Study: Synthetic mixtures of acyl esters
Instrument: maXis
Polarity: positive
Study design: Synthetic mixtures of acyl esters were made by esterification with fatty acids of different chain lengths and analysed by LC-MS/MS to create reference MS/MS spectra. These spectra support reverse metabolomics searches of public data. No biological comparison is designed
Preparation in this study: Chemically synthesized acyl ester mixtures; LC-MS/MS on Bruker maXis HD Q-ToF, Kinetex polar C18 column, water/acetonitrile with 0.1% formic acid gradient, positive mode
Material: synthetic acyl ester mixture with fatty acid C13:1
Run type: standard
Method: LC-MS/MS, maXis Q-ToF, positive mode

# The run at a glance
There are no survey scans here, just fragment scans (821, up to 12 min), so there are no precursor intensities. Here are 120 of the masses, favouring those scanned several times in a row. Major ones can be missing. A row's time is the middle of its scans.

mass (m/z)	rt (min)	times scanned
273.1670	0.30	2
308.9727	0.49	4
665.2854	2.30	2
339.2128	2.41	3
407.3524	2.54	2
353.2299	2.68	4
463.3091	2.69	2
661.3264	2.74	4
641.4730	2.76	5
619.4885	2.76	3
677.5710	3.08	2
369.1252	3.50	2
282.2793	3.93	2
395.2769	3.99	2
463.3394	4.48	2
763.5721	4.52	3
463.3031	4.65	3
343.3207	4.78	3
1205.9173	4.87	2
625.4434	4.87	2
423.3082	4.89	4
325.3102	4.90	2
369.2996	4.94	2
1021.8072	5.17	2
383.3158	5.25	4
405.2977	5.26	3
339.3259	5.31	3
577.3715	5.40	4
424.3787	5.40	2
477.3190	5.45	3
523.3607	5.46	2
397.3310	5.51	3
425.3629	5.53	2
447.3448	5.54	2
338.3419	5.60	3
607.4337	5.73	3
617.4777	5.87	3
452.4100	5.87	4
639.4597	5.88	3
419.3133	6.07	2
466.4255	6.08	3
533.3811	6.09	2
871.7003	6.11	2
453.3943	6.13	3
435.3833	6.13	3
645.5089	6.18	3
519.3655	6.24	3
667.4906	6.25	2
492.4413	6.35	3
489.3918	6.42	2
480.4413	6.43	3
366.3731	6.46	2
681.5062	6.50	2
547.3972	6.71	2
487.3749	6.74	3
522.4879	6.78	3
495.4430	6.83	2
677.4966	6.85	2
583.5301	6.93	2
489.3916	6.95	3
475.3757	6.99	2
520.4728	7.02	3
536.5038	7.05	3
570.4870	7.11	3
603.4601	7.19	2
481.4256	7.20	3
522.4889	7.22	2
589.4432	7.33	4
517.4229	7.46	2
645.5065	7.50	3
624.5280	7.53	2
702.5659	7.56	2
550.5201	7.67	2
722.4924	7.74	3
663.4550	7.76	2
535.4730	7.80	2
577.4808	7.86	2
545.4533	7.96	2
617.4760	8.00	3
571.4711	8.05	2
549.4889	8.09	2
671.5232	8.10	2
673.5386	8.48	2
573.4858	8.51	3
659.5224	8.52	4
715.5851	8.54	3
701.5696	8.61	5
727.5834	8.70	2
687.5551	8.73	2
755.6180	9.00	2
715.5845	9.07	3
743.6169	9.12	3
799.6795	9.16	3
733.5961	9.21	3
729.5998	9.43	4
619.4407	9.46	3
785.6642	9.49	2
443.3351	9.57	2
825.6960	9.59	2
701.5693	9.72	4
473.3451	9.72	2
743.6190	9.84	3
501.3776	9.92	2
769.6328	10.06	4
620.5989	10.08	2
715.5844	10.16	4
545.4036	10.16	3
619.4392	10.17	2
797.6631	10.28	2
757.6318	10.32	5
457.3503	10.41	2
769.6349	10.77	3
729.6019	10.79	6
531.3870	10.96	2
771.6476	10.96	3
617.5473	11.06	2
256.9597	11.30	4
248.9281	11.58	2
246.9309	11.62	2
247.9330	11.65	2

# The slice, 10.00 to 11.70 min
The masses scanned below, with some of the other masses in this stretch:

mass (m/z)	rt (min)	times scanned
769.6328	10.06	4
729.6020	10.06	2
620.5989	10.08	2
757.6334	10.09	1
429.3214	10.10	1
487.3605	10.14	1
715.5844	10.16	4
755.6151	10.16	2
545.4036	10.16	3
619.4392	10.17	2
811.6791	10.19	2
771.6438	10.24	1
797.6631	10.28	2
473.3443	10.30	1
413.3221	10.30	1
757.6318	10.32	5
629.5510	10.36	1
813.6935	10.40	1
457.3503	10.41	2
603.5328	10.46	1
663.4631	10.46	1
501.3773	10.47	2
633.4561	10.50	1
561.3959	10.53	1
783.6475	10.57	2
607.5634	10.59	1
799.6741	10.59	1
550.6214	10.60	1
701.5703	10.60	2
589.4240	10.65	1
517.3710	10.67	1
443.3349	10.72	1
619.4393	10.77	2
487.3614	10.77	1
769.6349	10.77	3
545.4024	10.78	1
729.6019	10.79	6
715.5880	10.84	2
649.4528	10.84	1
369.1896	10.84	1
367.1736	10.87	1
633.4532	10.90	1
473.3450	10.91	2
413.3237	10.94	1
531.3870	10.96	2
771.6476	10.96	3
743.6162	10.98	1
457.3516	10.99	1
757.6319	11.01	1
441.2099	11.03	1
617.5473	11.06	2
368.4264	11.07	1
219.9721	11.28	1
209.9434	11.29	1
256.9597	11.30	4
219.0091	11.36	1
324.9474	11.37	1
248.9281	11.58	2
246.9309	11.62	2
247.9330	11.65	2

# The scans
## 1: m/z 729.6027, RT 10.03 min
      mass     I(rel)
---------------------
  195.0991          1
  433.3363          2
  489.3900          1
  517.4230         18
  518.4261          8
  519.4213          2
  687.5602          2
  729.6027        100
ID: C44H82NaO6+; most likely C44H82O6 as [M+Na]+. No structure assigned. This scan alone may not settle the call.
Fragment ions:
- 195.0991 C9H16NaO3+
- 489.3900 C29H54NaO4+
- 729.6027 C44H82NaO6+ precursor

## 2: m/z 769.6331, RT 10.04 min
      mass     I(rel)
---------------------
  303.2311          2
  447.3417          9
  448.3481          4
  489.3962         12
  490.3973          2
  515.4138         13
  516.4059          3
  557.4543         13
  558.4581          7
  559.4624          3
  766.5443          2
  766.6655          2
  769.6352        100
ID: Tentative composition C49H85O6+. This scan alone may not settle the call.

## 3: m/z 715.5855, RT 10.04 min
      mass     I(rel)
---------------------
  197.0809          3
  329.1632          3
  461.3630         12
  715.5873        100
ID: Tentative composition C43H80NaO6+.
Fragment ions:
- 197.0809 C10H13O4+
- 461.3630 C29H49O4+
- 715.5873 C43H80NaO6+ precursor

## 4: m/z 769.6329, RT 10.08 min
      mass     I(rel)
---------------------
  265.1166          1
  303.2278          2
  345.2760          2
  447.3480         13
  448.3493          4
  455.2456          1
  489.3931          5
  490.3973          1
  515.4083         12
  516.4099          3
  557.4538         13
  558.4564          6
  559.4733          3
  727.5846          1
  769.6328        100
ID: Tentative composition C49H85O6+. This scan alone may not settle the call.

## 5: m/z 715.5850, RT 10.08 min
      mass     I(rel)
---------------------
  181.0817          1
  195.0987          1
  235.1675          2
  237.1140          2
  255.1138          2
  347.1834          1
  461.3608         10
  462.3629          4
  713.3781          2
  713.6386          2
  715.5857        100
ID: Tentative composition C43H80NaO6+.

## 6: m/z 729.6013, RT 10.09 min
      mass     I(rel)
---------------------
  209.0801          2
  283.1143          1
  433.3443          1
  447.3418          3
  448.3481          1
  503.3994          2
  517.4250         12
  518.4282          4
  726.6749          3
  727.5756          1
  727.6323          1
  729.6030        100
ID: Tentative composition C44H82NaO6+. This scan alone may not settle the call.

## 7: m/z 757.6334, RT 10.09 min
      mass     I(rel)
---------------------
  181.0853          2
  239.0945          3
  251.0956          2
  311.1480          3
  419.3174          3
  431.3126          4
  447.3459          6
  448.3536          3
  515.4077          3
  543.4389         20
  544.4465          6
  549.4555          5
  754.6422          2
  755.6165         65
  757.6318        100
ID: Tentative composition C46H86NaO6+. This scan alone may not settle the call.

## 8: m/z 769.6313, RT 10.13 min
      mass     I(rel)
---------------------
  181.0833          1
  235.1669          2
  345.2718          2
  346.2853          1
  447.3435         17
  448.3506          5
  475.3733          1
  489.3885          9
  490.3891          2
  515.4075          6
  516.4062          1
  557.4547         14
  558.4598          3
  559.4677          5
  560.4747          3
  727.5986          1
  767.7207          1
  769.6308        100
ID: Tentative composition C49H85O6+. This scan alone may not settle the call.

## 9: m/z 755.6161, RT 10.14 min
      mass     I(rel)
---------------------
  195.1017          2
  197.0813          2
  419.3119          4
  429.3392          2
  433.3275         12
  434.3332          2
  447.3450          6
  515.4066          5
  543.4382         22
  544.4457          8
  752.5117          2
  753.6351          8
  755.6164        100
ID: Tentative composition C48H83O6+. This scan alone may not settle the call.
Fragment ions:
- 195.1017 C11H15O3+
- 197.0813 C10H13O4+
- 447.3450 C28H47O4+
- 515.4066 C33H55O4+
- 543.4382 C35H59O4+
- 544.4457 C35H60O4+•
- 755.6164 C48H83O6+ precursor

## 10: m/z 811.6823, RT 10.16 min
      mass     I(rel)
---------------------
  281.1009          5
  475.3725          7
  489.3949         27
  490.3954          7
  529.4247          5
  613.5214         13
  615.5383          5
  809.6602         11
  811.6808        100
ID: Tentative composition C52H91O6+.

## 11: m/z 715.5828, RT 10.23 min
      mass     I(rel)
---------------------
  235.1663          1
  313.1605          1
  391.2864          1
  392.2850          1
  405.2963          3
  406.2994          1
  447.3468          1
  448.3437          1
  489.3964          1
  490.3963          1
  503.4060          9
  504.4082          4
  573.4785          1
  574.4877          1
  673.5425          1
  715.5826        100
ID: Tentative composition C43H80NaO6+.
Fragment ions:
- 235.1663 C13H24NaO2+
- 313.1605 C14H26NaO6+
- 405.2963 C23H42NaO4+
- 447.3468 C28H47O4+
- 503.4060 C30H56NaO4+
- 715.5826 C43H80NaO6+ precursor

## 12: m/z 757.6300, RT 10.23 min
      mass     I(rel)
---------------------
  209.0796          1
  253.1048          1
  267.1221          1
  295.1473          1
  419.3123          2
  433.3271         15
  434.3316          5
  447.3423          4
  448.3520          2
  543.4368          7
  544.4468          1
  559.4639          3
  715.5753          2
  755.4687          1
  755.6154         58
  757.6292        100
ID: Tentative composition C46H86NaO6+. This scan alone may not settle the call.

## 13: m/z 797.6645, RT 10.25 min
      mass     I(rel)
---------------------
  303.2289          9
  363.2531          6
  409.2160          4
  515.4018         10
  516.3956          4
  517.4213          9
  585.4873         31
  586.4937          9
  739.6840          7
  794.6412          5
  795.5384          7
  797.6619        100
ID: Tentative composition C51H89O6+. This scan alone may not settle the call.

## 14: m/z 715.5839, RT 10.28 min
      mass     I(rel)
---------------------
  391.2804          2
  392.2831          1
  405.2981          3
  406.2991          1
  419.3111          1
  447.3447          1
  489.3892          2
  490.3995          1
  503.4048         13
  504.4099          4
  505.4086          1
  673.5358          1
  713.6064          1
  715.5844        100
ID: Tentative composition C43H80NaO6+.
Fragment ions:
- 391.2804 C22H40NaO4+
- 405.2981 C25H41O4+
- 419.3111 C24H44NaO4+
- 489.3892 C29H54NaO4+
- 503.4048 C30H56NaO4+
- 673.5358 C40H74NaO6+ loss of C3H6
- 715.5844 C43H80NaO6+ precursor

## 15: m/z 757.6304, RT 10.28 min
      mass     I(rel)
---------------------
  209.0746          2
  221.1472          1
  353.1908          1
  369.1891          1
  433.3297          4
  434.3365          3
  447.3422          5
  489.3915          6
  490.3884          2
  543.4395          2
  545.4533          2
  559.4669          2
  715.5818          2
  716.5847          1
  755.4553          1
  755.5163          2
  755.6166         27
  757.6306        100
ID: Tentative composition C46H86NaO6+. This scan alone may not settle the call.

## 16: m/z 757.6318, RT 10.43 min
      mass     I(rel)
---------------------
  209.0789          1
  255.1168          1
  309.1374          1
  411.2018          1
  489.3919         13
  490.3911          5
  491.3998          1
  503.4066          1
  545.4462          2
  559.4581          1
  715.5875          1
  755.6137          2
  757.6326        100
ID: C46H86NaO6+; most likely C46H86O6 as [M+Na]+. No structure assigned. This scan alone may not settle the call.
Fragment ions:
- 209.0789 C9H14NaO4+
- 503.4066 C30H56NaO4+
- 757.6326 C46H86NaO6+ precursor

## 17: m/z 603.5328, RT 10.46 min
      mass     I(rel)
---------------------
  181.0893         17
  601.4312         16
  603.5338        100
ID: Ion formula C37H72NaO4+; adduct and structure open. Another ion of the same compound would help confirm this.

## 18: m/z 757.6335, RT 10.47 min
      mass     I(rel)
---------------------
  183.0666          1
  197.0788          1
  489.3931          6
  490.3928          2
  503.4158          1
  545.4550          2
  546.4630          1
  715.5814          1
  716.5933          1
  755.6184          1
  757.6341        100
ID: Tentative composition C46H86NaO6+. This scan alone may not settle the call.
Fragment ions:
- 197.0788 C8H14NaO4+
- 489.3931 C31H53O4+
- 545.4550 C35H61O4+
- 546.4630 C35H62O4+•
- 715.5814 C43H80NaO6+ loss of C3H6
- 757.6341 C46H86NaO6+ precursor

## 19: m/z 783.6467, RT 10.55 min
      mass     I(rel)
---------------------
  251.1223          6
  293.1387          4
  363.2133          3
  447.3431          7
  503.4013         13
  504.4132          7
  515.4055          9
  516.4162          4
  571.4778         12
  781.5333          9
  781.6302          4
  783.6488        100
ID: Tentative composition C48H88NaO6+. This scan alone may not settle the call.

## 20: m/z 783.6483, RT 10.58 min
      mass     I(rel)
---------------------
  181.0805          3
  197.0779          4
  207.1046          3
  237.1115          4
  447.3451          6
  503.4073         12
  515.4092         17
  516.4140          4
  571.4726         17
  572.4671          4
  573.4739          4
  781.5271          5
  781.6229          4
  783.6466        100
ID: C48H88NaO6+; most likely C48H88O6 as [M+Na]+. No structure assigned. This scan alone may not settle the call.
Fragment ions:
- 197.0779 C8H14NaO4+
- 237.1115 C13H17O4+
- 447.3451 C28H47O4+
- 515.4092 C33H55O4+
- 571.4726 C37H63O4+
- 783.6466 C48H88NaO6+ precursor

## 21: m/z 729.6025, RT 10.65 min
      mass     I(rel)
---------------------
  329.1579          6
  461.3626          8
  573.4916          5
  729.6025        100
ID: Tentative composition C46H81O6+. This scan alone may not settle the call.

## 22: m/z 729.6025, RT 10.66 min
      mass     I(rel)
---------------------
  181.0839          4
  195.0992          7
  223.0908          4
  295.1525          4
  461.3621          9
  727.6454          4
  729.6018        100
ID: Tentative composition C46H81O6+. This scan alone may not settle the call.

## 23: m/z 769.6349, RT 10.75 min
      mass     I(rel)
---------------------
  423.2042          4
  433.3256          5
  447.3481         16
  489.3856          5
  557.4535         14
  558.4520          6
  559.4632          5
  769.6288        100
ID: Tentative composition C49H85O6+.

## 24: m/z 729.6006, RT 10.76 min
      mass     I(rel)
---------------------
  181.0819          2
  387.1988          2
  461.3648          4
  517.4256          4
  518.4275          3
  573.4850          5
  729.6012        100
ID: Tentative composition C46H81O6+. This scan alone may not settle the call.

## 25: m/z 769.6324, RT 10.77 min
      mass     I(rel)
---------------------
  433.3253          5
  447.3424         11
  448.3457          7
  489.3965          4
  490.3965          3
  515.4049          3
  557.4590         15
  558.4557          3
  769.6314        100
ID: Tentative composition C49H85O6+. This scan alone may not settle the call.

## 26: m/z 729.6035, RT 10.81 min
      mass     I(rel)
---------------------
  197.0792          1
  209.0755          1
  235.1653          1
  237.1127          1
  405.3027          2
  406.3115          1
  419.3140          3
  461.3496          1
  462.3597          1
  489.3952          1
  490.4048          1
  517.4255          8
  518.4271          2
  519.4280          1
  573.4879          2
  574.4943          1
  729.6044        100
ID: Tentative composition C46H81O6+.
Fragment ions:
- 419.3140 C26H43O4+
- 517.4255 C33H57O4+
- 573.4879 C37H65O4+
- 574.4943 C37H66O4+•
- 729.6044 C46H81O6+ precursor

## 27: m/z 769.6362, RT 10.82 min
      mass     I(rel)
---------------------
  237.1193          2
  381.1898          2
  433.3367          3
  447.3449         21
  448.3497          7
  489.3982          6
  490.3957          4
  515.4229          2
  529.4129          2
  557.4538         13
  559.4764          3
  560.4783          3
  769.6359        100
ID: Tentative composition C49H85O6+. This scan alone may not settle the call.
Fragment ions:
- 447.3449 C28H47O4+
- 557.4538 C36H61O4+
- 560.4783 C36H64O4+•
- 769.6359 C49H85O6+ precursor

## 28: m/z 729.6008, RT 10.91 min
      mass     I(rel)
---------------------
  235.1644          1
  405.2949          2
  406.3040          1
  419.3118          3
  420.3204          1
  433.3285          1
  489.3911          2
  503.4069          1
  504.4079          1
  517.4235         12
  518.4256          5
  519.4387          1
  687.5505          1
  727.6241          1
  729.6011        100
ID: Tentative composition C46H81O6+.
Fragment ions:
- 503.4069 C32H55O4+
- 517.4235 C33H57O4+
- 519.4387 C33H59O4+
- 729.6011 C46H81O6+ precursor

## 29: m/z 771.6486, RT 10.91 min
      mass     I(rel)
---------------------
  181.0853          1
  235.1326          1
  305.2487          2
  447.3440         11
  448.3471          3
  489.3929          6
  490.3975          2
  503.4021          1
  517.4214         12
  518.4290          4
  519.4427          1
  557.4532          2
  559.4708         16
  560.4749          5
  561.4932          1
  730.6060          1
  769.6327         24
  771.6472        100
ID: Tentative composition C47H88NaO6+.
Fragment ions:
- 181.0853 C10H13O3+
- 447.3440 C26H48NaO4+
- 489.3929 C31H53O4+
- 517.4214 C31H58NaO4+
- 557.4532 C34H62NaO4+
- 559.4708 C36H63O4+
- 771.6472 C47H88NaO6+ precursor

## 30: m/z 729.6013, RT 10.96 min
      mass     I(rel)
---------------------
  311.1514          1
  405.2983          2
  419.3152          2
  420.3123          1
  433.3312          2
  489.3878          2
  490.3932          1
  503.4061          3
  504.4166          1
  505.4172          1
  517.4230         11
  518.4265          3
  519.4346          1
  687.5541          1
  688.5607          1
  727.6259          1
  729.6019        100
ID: Tentative composition C46H81O6+.
Fragment ions:
- 405.2983 C25H41O4+
- 419.3152 C26H43O4+
- 433.3312 C27H45O4+
- 517.4230 C33H57O4+
- 687.5541 C43H75O6+ loss of C3H6
- 729.6019 C46H81O6+ precursor

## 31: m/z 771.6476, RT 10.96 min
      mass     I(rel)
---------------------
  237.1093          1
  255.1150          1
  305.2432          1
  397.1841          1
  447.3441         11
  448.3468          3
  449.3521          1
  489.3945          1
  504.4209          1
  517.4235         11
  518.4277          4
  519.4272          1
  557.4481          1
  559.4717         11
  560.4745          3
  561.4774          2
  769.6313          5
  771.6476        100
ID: Tentative composition C47H88NaO6+.
Fragment ions:
- 237.1093 C11H18NaO4+
- 447.3441 C26H48NaO4+
- 517.4235 C33H57O4+
- 559.4717 C36H63O4+
- 771.6476 C47H88NaO6+ precursor

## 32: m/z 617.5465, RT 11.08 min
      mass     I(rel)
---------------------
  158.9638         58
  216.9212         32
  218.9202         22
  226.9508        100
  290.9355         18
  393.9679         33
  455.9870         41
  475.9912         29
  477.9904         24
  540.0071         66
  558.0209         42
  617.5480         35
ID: Tentative composition C38H74NaO4+. This scan alone may not settle the call. Some main peaks are unassigned, so the spectrum may be mixed.

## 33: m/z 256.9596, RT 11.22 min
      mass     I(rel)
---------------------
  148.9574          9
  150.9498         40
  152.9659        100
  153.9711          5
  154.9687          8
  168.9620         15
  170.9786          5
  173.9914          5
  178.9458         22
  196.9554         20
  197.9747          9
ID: Likely inorganic or metal-containing ion.

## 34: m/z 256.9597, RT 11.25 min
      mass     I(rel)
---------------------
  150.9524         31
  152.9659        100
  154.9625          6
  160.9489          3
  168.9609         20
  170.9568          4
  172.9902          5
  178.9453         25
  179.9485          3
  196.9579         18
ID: Likely inorganic or metal-containing ion.

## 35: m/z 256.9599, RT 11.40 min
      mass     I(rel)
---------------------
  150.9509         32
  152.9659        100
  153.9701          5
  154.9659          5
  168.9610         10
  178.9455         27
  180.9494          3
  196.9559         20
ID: Likely inorganic or metal-containing ion.

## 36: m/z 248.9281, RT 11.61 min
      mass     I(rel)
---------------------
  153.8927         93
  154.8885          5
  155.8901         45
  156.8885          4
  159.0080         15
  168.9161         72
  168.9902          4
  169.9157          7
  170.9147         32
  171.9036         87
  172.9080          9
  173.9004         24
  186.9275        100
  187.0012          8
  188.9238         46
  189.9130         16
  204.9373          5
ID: Likely inorganic or metal-containing ion.

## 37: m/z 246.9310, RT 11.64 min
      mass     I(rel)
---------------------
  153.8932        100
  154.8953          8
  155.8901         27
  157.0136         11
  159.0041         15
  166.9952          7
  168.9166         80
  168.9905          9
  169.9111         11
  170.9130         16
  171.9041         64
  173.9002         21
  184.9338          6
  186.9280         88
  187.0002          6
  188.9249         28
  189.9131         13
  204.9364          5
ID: Likely inorganic or metal-containing ion.

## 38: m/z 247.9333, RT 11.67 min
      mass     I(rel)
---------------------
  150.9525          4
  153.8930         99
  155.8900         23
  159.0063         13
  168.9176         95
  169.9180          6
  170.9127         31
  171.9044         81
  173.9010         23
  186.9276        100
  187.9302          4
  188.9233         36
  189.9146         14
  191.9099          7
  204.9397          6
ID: Likely inorganic or metal-containing ion.

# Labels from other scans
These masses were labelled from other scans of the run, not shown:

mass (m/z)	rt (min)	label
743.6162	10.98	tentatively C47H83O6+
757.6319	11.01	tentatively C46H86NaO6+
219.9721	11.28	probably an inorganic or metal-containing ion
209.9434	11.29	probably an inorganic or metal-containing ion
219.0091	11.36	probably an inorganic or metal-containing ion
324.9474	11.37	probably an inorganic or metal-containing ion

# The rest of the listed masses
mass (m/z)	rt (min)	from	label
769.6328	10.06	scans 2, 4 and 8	tentatively C49H85O6+
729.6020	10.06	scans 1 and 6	probably C44H82O6 [M+Na]+
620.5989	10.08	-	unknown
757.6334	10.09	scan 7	tentatively C46H86NaO6+
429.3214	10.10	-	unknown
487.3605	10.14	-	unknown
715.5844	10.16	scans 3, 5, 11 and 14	tentatively C43H80NaO6+
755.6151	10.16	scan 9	tentatively C48H83O6+
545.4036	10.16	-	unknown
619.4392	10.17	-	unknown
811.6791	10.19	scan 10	tentatively C52H91O6+
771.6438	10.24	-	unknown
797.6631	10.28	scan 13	tentatively C51H89O6+
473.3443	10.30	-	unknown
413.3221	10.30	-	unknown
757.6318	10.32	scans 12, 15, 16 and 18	probably C46H86O6 [M+Na]+
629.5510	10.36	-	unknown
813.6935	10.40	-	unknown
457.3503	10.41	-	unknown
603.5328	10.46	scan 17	probably C37H72NaO4+
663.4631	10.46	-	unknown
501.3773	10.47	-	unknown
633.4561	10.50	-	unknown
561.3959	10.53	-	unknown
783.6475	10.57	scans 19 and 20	probably C48H88O6 [M+Na]+
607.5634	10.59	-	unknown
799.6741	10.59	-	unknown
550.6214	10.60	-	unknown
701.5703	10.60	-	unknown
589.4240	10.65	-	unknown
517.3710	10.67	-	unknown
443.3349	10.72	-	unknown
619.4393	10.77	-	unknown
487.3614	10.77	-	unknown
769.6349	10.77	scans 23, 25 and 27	tentatively C49H85O6+
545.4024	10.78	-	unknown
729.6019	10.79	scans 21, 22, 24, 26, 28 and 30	tentatively C46H81O6+
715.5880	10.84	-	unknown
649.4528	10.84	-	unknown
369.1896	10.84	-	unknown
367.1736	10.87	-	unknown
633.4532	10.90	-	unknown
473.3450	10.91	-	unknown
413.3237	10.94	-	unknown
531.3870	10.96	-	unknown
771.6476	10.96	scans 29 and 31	tentatively C47H88NaO6+
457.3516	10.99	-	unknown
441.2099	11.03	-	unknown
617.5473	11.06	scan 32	tentatively C38H74NaO4+ (the spectrum may be mixed)
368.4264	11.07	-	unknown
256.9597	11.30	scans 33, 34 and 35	probably an inorganic or metal-containing ion
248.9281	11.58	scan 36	probably an inorganic or metal-containing ion
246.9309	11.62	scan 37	probably an inorganic or metal-containing ion
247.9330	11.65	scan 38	probably an inorganic or metal-containing ion